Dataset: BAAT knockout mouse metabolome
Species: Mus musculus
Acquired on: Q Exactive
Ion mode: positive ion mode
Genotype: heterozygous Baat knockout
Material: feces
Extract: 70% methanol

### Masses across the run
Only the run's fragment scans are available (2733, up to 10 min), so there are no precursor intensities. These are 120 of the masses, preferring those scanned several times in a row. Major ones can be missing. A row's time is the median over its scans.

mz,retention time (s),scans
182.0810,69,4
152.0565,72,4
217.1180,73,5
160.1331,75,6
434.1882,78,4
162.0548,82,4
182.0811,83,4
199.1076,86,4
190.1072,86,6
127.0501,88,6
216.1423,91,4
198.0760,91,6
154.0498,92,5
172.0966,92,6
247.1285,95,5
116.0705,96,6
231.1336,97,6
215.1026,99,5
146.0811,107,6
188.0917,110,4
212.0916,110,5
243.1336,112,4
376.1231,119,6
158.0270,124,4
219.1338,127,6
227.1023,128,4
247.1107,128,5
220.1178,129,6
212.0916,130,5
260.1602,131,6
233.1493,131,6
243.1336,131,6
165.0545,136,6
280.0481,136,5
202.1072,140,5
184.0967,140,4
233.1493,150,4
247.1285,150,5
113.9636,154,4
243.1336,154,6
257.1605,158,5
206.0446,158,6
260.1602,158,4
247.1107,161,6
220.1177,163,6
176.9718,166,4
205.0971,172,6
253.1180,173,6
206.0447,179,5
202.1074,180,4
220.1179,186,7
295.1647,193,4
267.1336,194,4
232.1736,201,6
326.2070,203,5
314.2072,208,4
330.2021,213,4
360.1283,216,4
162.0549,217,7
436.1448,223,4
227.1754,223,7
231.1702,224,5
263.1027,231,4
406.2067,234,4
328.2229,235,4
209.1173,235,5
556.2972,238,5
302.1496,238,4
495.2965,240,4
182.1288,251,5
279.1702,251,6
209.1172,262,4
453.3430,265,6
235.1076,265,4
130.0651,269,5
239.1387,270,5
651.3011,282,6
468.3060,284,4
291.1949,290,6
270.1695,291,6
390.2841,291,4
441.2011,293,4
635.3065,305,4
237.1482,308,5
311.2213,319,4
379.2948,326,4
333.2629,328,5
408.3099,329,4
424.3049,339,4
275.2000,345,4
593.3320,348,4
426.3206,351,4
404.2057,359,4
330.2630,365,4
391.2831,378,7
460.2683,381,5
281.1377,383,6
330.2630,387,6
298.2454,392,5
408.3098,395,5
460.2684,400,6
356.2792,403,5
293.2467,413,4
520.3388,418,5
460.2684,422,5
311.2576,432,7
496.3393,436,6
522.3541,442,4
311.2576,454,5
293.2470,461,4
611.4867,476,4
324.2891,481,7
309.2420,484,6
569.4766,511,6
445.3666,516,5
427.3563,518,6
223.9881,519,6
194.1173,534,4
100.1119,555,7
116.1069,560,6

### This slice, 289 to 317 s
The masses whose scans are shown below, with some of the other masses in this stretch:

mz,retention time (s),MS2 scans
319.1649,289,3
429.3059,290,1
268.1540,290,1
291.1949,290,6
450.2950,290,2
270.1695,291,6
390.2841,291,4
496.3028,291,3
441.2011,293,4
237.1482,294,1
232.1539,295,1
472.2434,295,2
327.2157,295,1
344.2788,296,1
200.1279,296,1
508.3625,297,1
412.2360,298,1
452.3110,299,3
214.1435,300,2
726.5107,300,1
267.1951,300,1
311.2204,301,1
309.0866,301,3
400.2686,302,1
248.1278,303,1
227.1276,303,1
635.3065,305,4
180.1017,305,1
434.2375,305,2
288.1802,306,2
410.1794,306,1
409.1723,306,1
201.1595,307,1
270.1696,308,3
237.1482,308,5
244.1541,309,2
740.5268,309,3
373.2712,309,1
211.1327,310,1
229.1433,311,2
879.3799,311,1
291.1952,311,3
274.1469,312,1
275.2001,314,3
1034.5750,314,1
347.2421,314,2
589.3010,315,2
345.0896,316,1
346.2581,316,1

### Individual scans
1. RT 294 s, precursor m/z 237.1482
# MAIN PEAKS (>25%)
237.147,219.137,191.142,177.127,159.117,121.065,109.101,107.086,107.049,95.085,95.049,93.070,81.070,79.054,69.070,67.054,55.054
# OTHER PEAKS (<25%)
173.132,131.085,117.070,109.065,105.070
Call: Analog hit: 2-(6-hydroxy-6-methyloctyl)-2H-furan-5-one | CCC(C)(O)CCCCCC1C=CC(=O)O1 | [M+H-H2O]+ | delta +27.9949 | +CO. Ion formula C14H21O3+. The formula is firmer than the structure.
Peak assignments:
55.054 C4H7+
67.054 C5H7+
69.070 C5H9+
79.054 C6H7+
81.070 C6H9+
93.070 C7H9+
95.049 C6H7O+
95.085 C7H11+
105.070 C8H9+
107.049 C7H7O+
107.086 C8H11+
109.065 C7H9O+
109.101 C8H13+
117.070 C9H9+
121.065 C8H9O+
131.085 C10H11+
173.132 C13H17+ loss of CH2O2 + H2O
177.127 C12H17O+ loss of C2H4O2
191.142 C13H19O+ loss of CH2O2
219.137 C14H19O2+ loss of H2O
237.147 precursor

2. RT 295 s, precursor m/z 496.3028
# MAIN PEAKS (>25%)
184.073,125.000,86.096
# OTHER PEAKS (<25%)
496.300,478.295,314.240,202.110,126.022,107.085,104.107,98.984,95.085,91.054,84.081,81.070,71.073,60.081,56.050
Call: Lipid PC 15:0 (C23H46NO8P, [M+H]+); chains and positions are not fixed. Estimated probability 0.95.
Peak assignments:
60.081 C3H10N+
86.096 C5H12N+
104.107 C5H14NO+
125.000 C2H6O4P+
184.073 C5H15NO4P+
496.300 precursor

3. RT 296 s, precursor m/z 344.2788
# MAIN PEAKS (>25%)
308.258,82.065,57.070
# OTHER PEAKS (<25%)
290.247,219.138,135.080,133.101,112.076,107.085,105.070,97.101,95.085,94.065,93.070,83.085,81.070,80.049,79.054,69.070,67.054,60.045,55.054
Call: Composition C19H38NO4+; not identified further. Estimated probability 0.99.
Peak assignments:
55.054 C4H7+
57.070 C4H9+
60.045 C2H6NO+
67.054 C5H7+
69.070 C5H9+
79.054 C6H7+
80.049 C5H6N+
81.070 C6H9+
82.065 C5H8N+
83.085 C6H11+
93.070 C7H9+
94.065 C6H8N+
95.085 C7H11+
97.101 C7H13+
105.070 C8H9+
107.085 C8H11+
112.076 C6H10NO+
133.101 C10H13+
135.080 C9H11O+
290.247 C19H32NO+ loss of 3 H2O
308.258 C19H34NO2+ loss of 2 H2O

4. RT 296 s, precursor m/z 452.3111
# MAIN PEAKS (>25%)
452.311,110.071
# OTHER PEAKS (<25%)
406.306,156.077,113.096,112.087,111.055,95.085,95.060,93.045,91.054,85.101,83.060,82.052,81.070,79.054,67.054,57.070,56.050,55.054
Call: Likely formula C24H41N3O5 ([M+H]+, ion C24H42N3O5+). Estimated probability 0.93.
Peak assignments:
83.060 C4H7N2+
93.045 C5H5N2+
95.060 C5H7N2+
110.071 C5H8N3+
156.077 C6H10N3O2+
406.306 C23H40N3O3+ loss of CH2O2
452.311 precursor
Structure candidates for C24H41N3O5 [M+H]+, most likely first:
O=C(O)CCCCCCCCCCCCCCCCC(=O)NC(Cc1cnc[nH]1)C(=O)O (in silico) 0.09
O=C(CCCCCCCC1OC1CCCCCCCCO)NC(Cc1cnc[nH]1)C(=O)O (in silico) 0.05
not listed 0.86

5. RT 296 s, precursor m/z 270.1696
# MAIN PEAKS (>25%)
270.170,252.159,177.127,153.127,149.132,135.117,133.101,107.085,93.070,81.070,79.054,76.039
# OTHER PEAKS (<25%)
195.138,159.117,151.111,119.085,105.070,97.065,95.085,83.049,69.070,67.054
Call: Likely formula C14H23NO4 ([M+H]+, ion C14H24NO4+). Estimated probability 0.71.
Peak assignments:
67.054 C5H7+
69.070 C5H9+
76.039 C2H6NO2+
79.054 C6H7+
81.070 C6H9+
83.049 C5H7O+
93.070 C7H9+
95.085 C7H11+
97.065 C6H9O+
105.070 C8H9+
107.085 C8H11+
119.085 C9H11+
133.101 C10H13+
135.117 C10H15+
149.132 C11H17+
151.111 C10H15O+
153.127 C10H17O+
159.117 C12H15+
177.127 C12H17O+ loss of C2H7NO3
195.138 C12H19O2+ loss of C2H5NO2
252.159 C14H22NO3+ loss of H2O
270.170 precursor
Structure candidates for C14H23NO4 [M+H]+, most likely first:
CCCCCC1C(=O)CCC1CC(=O)NCC(=O)O (in silico) 0.12
not listed 0.88

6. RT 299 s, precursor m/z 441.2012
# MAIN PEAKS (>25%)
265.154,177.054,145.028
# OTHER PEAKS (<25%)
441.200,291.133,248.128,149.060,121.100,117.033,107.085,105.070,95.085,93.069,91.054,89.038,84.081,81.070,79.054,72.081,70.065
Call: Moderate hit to Diferuloyl putrescine, COc1cc(C=CC(=O)NCCCCNC(=O)C=Cc2ccc(O)c(OC)c2)ccc1O; C24H28N2O6 as [M+H]+. The formula is firmer than the structure.
Peak assignments:
117.033 C8H5O+
145.028 C9H5O2+
149.060 C9H9O2+
177.054 C10H9O3+
248.128 C14H18NO3+
265.154 C14H21N2O3+
291.133 C15H19N2O4+
441.200 precursor

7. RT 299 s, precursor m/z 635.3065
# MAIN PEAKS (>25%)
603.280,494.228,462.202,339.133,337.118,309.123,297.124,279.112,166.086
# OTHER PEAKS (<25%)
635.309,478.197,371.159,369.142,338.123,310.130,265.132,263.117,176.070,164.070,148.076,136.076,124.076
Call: Likely formula C34H42N4O8 ([M+H]+, ion C34H43N4O8+). Estimated probability 0.95. Likely class: Tetrapyrroles and derivatives.
Peak assignments:
124.076 C7H10NO+
136.076 C8H10NO+
148.076 C9H10NO+
164.070 C9H10NO2+
166.086 C9H12NO2+
176.070 C10H10NO2+
263.117 C17H15N2O+
265.132 C17H17N2O+
279.112 C17H15N2O2+
297.124 C17H17N2O3+
309.123 C18H17N2O3+
310.130 C18H18N2O3+•
337.118 C19H17N2O4+
339.133 C19H19N2O4+
369.142 C17H23NO8+•
371.159 C20H23N2O5+
462.202 C26H28N3O5+
478.197 C26H28N3O6+
494.228 C27H32N3O6+
603.280 C33H39N4O7+ loss of CH4O
635.309 precursor
Structure candidates for C34H42N4O8 [M+H]+, most likely first:
CCC1=C(C)C(=O)NC1Cc1[nH]c2c(c1C)C(=O)C(C(=O)OC)C2c1[nH]c(CC2NC(=O)C(CCO)=C2C)c(C)c1CCC(=O)O (in silico) 0.07
C=CC1=C(C)C(Cc2[nH]c(C3c4[nH]c(CC5NC(=O)C(C)C5CCO)c(C)c4C(=O)C3C(=O)OC)c(CCC(=O)O)c2C)NC1=O (in silico) 0.03
not listed 0.90

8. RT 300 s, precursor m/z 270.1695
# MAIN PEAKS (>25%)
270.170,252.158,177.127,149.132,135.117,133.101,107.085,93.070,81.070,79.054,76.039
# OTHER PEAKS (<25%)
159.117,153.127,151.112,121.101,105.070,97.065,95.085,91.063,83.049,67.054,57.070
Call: Likely formula C14H23NO4 ([M+H]+, ion C14H24NO4+). Estimated probability 0.71.
Peak assignments:
57.070 C4H9+
67.054 C5H7+
76.039 C2H6NO2+
79.054 C6H7+
81.070 C6H9+
83.049 C5H7O+
93.070 C7H9+
95.085 C7H11+
97.065 C6H9O+
105.070 C8H9+
107.085 C8H11+
121.101 C9H13+
133.101 C10H13+
135.117 C10H15+
149.132 C11H17+
151.112 C10H15O+
153.127 C10H17O+
159.117 C12H15+
177.127 C12H17O+ loss of C2H7NO3
252.158 C14H22NO3+ loss of H2O
270.170 precursor
Structure candidates for C14H23NO4 [M+H]+, most likely first:
CCCCCC1C(=O)CCC1CC(=O)NCC(=O)O (in silico) 0.12
not listed 0.88

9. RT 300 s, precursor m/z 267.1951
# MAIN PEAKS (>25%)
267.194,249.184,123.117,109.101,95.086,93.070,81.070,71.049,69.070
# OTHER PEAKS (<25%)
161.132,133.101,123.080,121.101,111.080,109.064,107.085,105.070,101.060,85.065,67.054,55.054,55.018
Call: Likely formula C16H26O3 ([M+H]+, ion C16H27O3+). Estimated probability 0.82.
Peak assignments:
55.018 C3H3O+
55.054 C4H7+
67.054 C5H7+
69.070 C5H9+
71.049 C4H7O+
81.070 C6H9+
85.065 C5H9O+
93.070 C7H9+
95.086 C7H11+
101.060 C5H9O2+
105.070 C8H9+
107.085 C8H11+
109.064 C7H9O+
109.101 C8H13+
111.080 C7H11O+
121.101 C9H13+
123.080 C8H11O+
123.117 C9H15+
133.101 C10H13+
161.132 C12H17+
249.184 C16H25O2+ loss of H2O
267.194 precursor

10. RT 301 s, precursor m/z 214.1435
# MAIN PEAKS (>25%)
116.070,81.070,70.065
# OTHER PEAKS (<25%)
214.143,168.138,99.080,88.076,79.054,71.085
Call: Likely formula C11H19NO3 ([M+H]+, ion C11H20NO3+). Estimated probability 0.98. Likely class: Carboxylic acids and derivatives.
Peak assignments:
70.065 C4H8N+
71.085 C5H11+
81.070 C6H9+
99.080 C6H11O+
116.070 C5H10NO2+ loss of C6H10O
168.138 C10H18NO+ loss of CH2O2
214.143 precursor
Structure candidates for C11H19NO3 [M+H]+, most likely first:
1-(4-methylpentanoyl)pyrrolidine-2-carboxylic acid, CC(C)CCC(=O)N1CCCC1C(=O)O (in silico) 0.11
1-hexanoylpyrrolidine-2-carboxylic acid, CCCCCC(=O)N1CCCC1C(=O)O 0.08
not listed 0.81

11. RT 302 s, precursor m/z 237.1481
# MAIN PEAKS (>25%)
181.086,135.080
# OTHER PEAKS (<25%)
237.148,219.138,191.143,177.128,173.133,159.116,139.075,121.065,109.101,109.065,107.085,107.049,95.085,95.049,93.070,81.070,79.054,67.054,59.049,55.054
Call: Composition C14H21O3+; not identified further. Estimated probability 0.99.
Peak assignments:
55.054 C4H7+
67.054 C5H7+
79.054 C6H7+
81.070 C6H9+
93.070 C7H9+
95.085 C7H11+
107.085 C8H11+
109.101 C8H13+
135.080 C9H11O+
177.128 C12H17O+ loss of C2H4O2
181.086 C10H13O3+ loss of C4H8
191.143 C13H19O+ loss of CH2O2
219.138 C14H19O2+ loss of H2O
237.148 precursor

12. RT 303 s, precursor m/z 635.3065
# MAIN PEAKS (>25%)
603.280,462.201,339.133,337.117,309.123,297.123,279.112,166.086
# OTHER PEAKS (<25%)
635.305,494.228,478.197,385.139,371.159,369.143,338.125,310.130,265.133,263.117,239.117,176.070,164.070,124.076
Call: Likely formula C34H42N4O8 ([M+H]+, ion C34H43N4O8+). Estimated probability 0.95.
Peak assignments:
124.076 C7H10NO+
164.070 C9H10NO2+
166.086 C9H12NO2+
176.070 C10H10NO2+
239.117 C15H15N2O+
263.117 C17H15N2O+
265.133 C17H17N2O+
279.112 C17H15N2O2+
297.123 C17H17N2O3+
309.123 C18H17N2O3+
310.130 C18H18N2O3+•
337.117 C19H17N2O4+
338.125 C19H18N2O4+•
339.133 C19H19N2O4+
369.143 C20H21N2O5+
371.159 C20H23N2O5+
385.139 C20H21N2O6+
462.201 C26H28N3O5+
478.197 C26H28N3O6+
494.228 C27H32N3O6+
603.280 C33H39N4O7+ loss of CH4O
635.305 precursor
Structure candidates for C34H42N4O8 [M+H]+, most likely first:
CCC1=C(C)C(=O)NC1Cc1[nH]c2c(c1C)C(=O)C(C(=O)OC)C2c1[nH]c(CC2NC(=O)C(CCO)=C2C)c(C)c1CCC(=O)O (in silico) 0.07
C=CC1=C(C)C(Cc2[nH]c(C3c4[nH]c(CC5NC(=O)C(C)C5CCO)c(C)c4C(=O)C3C(=O)OC)c(CCC(=O)O)c2C)NC1=O (in silico) 0.03
not listed 0.90

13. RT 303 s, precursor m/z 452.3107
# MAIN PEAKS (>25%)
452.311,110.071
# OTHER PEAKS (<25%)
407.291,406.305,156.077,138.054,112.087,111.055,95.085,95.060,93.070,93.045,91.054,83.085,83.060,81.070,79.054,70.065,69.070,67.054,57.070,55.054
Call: Likely formula C24H41N3O5 ([M+H]+, ion C24H42N3O5+). Estimated probability 0.93.
Peak assignments:
81.070 C6H9+
83.060 C4H7N2+
93.045 C5H5N2+
95.060 C5H7N2+
110.071 C5H8N3+
156.077 C6H10N3O2+
406.305 C23H40N3O3+ loss of CH2O2
452.311 precursor
Structure candidates for C24H41N3O5 [M+H]+, most likely first:
O=C(O)CCCCCCCCCCCCCCCCC(=O)NC(Cc1cnc[nH]1)C(=O)O (in silico) 0.09
O=C(CCCCCCCC1OC1CCCCCCCCO)NC(Cc1cnc[nH]1)C(=O)O (in silico) 0.05
not listed 0.86

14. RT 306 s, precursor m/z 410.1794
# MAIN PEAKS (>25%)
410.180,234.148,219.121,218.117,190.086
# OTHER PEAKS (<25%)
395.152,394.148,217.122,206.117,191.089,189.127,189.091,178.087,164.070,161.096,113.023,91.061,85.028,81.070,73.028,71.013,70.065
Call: Tentative composition C20H28NO8+. Estimated probability 0.73.
Peak assignments:
73.028 C3H5O2+
85.028 C4H5O2+
113.023 C5H5O3+
161.096 C11H13O+
189.091 C12H13O2+
189.127 C13H17O+
190.086 C11H12NO2+
206.117 C12H16NO2+
217.122 C14H17O2+
218.117 C13H16NO2+
234.148 C14H20NO2+
394.148 C19H24NO8+ loss of CH4
410.180 precursor

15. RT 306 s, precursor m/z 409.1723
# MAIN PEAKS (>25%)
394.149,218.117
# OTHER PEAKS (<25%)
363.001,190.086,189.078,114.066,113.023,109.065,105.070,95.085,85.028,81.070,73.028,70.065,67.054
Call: No confident match or formula.

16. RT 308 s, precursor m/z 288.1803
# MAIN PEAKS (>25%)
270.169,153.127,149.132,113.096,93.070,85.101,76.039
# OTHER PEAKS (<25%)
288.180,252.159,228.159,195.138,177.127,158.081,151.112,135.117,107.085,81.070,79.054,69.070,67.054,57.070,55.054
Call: Likely formula C14H25NO5 ([M+H]+, ion C14H26NO5+). Estimated probability 0.81.
Peak assignments:
55.054 C4H7+
57.070 C4H9+
67.054 C5H7+
69.070 C5H9+
76.039 C2H6NO2+
79.054 C6H7+
81.070 C6H9+
85.101 C6H13+
93.070 C7H9+
107.085 C8H11+
113.096 C7H13O+
135.117 C10H15+
149.132 C11H17+
151.112 C10H15O+
153.127 C10H17O+
158.081 C7H12NO3+
177.127 C12H17O+
195.138 C12H19O2+ loss of C2H7NO3
228.159 C12H22NO3+ loss of C2H4O2
252.159 C14H22NO3+ loss of 2 H2O
270.169 C14H24NO4+ loss of H2O
288.180 precursor

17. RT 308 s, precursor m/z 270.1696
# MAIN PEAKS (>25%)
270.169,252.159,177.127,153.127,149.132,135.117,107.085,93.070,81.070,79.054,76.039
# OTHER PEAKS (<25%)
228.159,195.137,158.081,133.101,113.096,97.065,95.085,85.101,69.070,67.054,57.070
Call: Elutes with scan 16, and the two masses fit one molecule, C14H25NO5, as [M+H]+ there and [M+H-H2O]+ here. So this ion is probably C14H24NO4+.
Peak assignments:
57.070 C4H9+
67.054 C5H7+
69.070 C5H9+
76.039 C2H6NO2+
79.054 C6H7+
81.070 C6H9+
85.101 C6H13+
93.070 C7H9+
95.085 C7H11+
97.065 C6H9O+
107.085 C8H11+
113.096 C7H13O+
133.101 C10H13+
135.117 C10H15+
149.132 C11H17+
153.127 C10H17O+
158.081 C7H12NO3+
177.127 C12H17O+ loss of C2H7NO3
195.137 C12H19O2+ loss of C2H5NO2
228.159 C12H22NO3+ loss of C2H2O
252.159 C14H22NO3+ loss of H2O
270.169 precursor

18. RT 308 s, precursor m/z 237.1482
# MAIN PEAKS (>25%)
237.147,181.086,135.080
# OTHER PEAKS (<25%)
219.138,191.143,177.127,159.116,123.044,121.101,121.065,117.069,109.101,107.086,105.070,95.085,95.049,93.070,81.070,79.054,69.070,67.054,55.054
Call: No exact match. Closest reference: Dihydrojasmonic Acid, CCCCCC1C(=O)CCC1CC(=O)O ([M+H-H2O]+ 195.1380), shifted by +42.0106 (+C2H2O). Ion formula C14H21O3+. Treat the relationship as a lead only.
Peak assignments:
55.054 C4H7+
67.054 C5H7+
69.070 C5H9+
79.054 C6H7+
81.070 C6H9+
93.070 C7H9+
95.049 C6H7O+
95.085 C7H11+
105.070 C8H9+
107.086 C8H11+
109.101 C8H13+
117.069 C9H9+
121.065 C8H9O+
121.101 C9H13+
123.044 C7H7O2+
135.080 C9H11O+
159.116 C12H15+ loss of C2H6O3
177.127 C12H17O+ loss of C2H4O2
181.086 C10H13O3+ loss of C4H8
191.143 C13H19O+ loss of CH2O2
219.138 C14H19O2+ loss of H2O
237.147 precursor

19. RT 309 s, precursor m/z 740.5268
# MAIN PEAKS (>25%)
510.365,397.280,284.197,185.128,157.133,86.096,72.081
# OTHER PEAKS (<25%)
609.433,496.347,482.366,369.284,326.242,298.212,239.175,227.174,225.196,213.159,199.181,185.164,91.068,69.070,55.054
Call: Likely formula C37H69N7O8 ([M+H]+, ion C37H70N7O8+). Estimated probability 0.97. Likely class: Carboxylic acids and derivatives.
Peak assignments:
55.054 C4H7+
69.070 C5H9+
72.081 C4H10N+
86.096 C5H12N+
157.133 C8H17N2O+
185.128 C9H17N2O2+
185.164 C10H21N2O+
199.181 C11H23N2O+
213.159 C11H21N2O2+
227.174 C12H23N2O2+
239.175 C13H23N2O2+
284.197 C14H26N3O3+
496.347 C25H46N5O5+
510.365 C26H48N5O5+

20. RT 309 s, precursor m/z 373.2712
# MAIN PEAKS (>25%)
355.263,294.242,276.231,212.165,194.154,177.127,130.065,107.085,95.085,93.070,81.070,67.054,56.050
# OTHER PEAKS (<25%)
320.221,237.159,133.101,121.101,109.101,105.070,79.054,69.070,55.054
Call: Low-mass fragments fit 133.101 C10H13+, 130.065 C9H8N+, 121.101 C9H13+, 109.101 C8H13+, 107.085 C8H11+, 105.070 C8H9+, 95.085 C7H11+, 93.070 C7H9+, 81.070 C6H9+, 79.054 C6H7+, 69.070 C5H9+, 67.054 C5H7+, 56.050 C3H6N+, 55.054 C4H7+.

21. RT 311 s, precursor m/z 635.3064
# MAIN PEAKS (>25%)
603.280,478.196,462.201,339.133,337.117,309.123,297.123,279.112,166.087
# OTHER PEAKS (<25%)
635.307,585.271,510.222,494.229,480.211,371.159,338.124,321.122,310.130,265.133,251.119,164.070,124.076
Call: Likely formula C34H42N4O8 ([M+H]+, ion C34H43N4O8+). Estimated probability 0.94.
Peak assignments:
124.076 C7H10NO+
164.070 C9H10NO2+
166.087 C9H12NO2+
265.133 C17H17N2O+
279.112 C17H15N2O2+
297.123 C17H17N2O3+
309.123 C18H17N2O3+
310.130 C18H18N2O3+•
321.122 C19H17N2O3+
337.117 C19H17N2O4+
339.133 C19H19N2O4+
371.159 C20H23N2O5+
462.201 C26H28N3O5+
478.196 C26H28N3O6+
480.211 C26H30N3O6+
510.222 C27H32N3O7+
585.271 C33H37N4O6+
603.280 C33H39N4O7+ loss of CH4O
635.307 precursor
Structure candidates for C34H42N4O8 [M+H]+, most likely first:
CCC1=C(C)C(=O)NC1Cc1[nH]c2c(c1C)C(=O)C(C(=O)OC)C2c1[nH]c(CC2NC(=O)C(CCO)=C2C)c(C)c1CCC(=O)O (in silico) 0.07
C=CC1=C(C)C(Cc2[nH]c(C3c4[nH]c(CC5NC(=O)C(C)C5CCO)c(C)c4C(=O)C3C(=O)OC)c(CCC(=O)O)c2C)NC1=O (in silico) 0.03
not listed 0.90

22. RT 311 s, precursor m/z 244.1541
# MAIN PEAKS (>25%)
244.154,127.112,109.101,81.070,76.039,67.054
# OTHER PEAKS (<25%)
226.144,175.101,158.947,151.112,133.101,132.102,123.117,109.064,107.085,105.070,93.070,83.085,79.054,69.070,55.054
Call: Composition C12H22NO4+; not identified further. Estimated probability 1.00. Likely class: Carboxylic acids and derivatives.
Peak assignments:
55.054 C4H7+
67.054 C5H7+
69.070 C5H9+
76.039 C2H6NO2+
79.054 C6H7+
81.070 C6H9+
83.085 C6H11+
93.070 C7H9+
105.070 C8H9+
107.085 C8H11+
109.064 C7H9O+
109.101 C8H13+
123.117 C9H15+
127.112 C8H15O+
132.102 C6H14NO2+
133.101 C10H13+
151.112 C10H15O+ loss of C2H7NO3
226.144 C12H20NO3+ loss of H2O
244.154 precursor

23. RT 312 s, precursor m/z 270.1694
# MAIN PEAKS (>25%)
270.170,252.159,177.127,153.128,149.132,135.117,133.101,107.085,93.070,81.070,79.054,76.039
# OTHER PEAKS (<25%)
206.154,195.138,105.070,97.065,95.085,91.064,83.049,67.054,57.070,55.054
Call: Elutes with scan 16, and the two masses fit one molecule, C14H25NO5, as [M+H]+ there and [M+H-H2O]+ here. The ion is then C14H24NO4+.
Peak assignments:
55.054 C4H7+
57.070 C4H9+
67.054 C5H7+
76.039 C2H6NO2+
79.054 C6H7+
81.070 C6H9+
83.049 C5H7O+
93.070 C7H9+
95.085 C7H11+
97.065 C6H9O+
105.070 C8H9+
107.085 C8H11+
133.101 C10H13+
135.117 C10H15+
149.132 C11H17+
153.128 C10H17O+
177.127 C12H17O+ loss of C2H7NO3
195.138 C12H19O2+ loss of C2H5NO2
206.154 C13H20NO+ loss of CH2O2 + H2O
252.159 C14H22NO3+ loss of H2O
270.170 precursor

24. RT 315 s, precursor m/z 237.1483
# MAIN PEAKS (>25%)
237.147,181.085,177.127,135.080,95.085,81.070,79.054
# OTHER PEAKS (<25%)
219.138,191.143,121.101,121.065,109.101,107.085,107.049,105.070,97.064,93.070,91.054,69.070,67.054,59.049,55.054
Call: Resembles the [M+H-H2O]+ spectrum of 2-(7-hydroxy-6-methyloctyl)-2H-furan-5-one (CC(O)C(C)CCCCCC1C=CC(=O)O1, m/z 209.1536); the precursor differs by +CO. Ion formula C14H21O3+. The scaffold is a hypothesis.
Peak assignments:
55.054 C4H7+
59.049 C3H7O+
67.054 C5H7+
69.070 C5H9+
79.054 C6H7+
81.070 C6H9+
91.054 C7H7+
93.070 C7H9+
95.085 C7H11+
97.064 C6H9O+
105.070 C8H9+
107.049 C7H7O+
107.085 C8H11+
109.101 C8H13+
121.065 C8H9O+
121.101 C9H13+
135.080 C9H11O+
177.127 C12H17O+ loss of C2H4O2
181.085 C10H13O3+ loss of C4H8
191.143 C13H19O+ loss of CH2O2
219.138 C14H19O2+ loss of H2O
237.147 precursor

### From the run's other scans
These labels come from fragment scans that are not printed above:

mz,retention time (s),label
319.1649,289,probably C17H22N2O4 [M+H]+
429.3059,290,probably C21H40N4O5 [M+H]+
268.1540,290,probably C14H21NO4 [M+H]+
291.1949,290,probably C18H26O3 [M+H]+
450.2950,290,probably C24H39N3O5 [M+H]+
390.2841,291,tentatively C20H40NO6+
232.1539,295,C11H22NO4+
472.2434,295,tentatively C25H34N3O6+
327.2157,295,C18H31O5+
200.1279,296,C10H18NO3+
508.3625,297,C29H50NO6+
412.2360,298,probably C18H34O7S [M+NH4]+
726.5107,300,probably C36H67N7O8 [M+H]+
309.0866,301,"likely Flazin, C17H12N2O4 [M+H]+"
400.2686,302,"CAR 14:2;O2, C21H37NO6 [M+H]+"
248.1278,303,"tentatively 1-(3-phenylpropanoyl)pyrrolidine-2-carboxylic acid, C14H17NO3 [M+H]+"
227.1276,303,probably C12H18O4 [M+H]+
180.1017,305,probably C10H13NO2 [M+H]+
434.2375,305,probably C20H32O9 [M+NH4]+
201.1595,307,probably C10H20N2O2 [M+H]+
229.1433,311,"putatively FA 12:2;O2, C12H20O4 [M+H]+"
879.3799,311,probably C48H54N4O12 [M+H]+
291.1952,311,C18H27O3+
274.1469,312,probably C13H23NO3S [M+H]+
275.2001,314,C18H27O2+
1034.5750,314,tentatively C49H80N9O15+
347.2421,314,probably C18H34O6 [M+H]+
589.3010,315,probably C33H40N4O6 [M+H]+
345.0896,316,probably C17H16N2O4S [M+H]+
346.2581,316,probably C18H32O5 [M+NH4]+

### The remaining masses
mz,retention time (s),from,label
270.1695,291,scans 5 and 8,probably C14H23NO4 [M+H]+
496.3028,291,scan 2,"PC 15:0, C23H46NO8P [M+H]+"
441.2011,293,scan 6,"tentatively Diferuloyl putrescine or an isomer, C24H28N2O6 [M+H]+"
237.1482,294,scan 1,C14H21O3+
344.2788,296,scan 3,C19H38NO4+
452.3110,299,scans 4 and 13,probably C24H41N3O5 [M+H]+
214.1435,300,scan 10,probably C11H19NO3 [M+H]+
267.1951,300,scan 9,probably C16H26O3 [M+H]+
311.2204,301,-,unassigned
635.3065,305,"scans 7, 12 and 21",probably C34H42N4O8 [M+H]+
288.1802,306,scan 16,probably C14H25NO5 [M+H]+
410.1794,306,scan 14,tentatively C20H28NO8+
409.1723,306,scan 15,unassigned
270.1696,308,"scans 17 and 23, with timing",probably [M+H-H2O]+ of the molecule that gives 288.1802 (C14H25NO5)
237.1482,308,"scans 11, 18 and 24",C14H21O3+
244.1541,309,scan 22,C12H22NO4+
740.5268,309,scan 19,probably C37H69N7O8 [M+H]+
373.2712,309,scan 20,unassigned
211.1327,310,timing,probably [M+H-H2O]+ of the molecule that gives 229.1433 (putatively FA 12:2;O2)

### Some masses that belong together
- At 306 s, 2 masses probably come from one molecule, C14H25NO5: 288.1802 [M+H]+ and 270.1696 [M+H-H2O]+.
- At 311 s, 2 masses probably come from one molecule, putatively FA 12:2;O2 (C12H20O4): 229.1433 [M+H]+ and 211.1327 [M+H-H2O]+.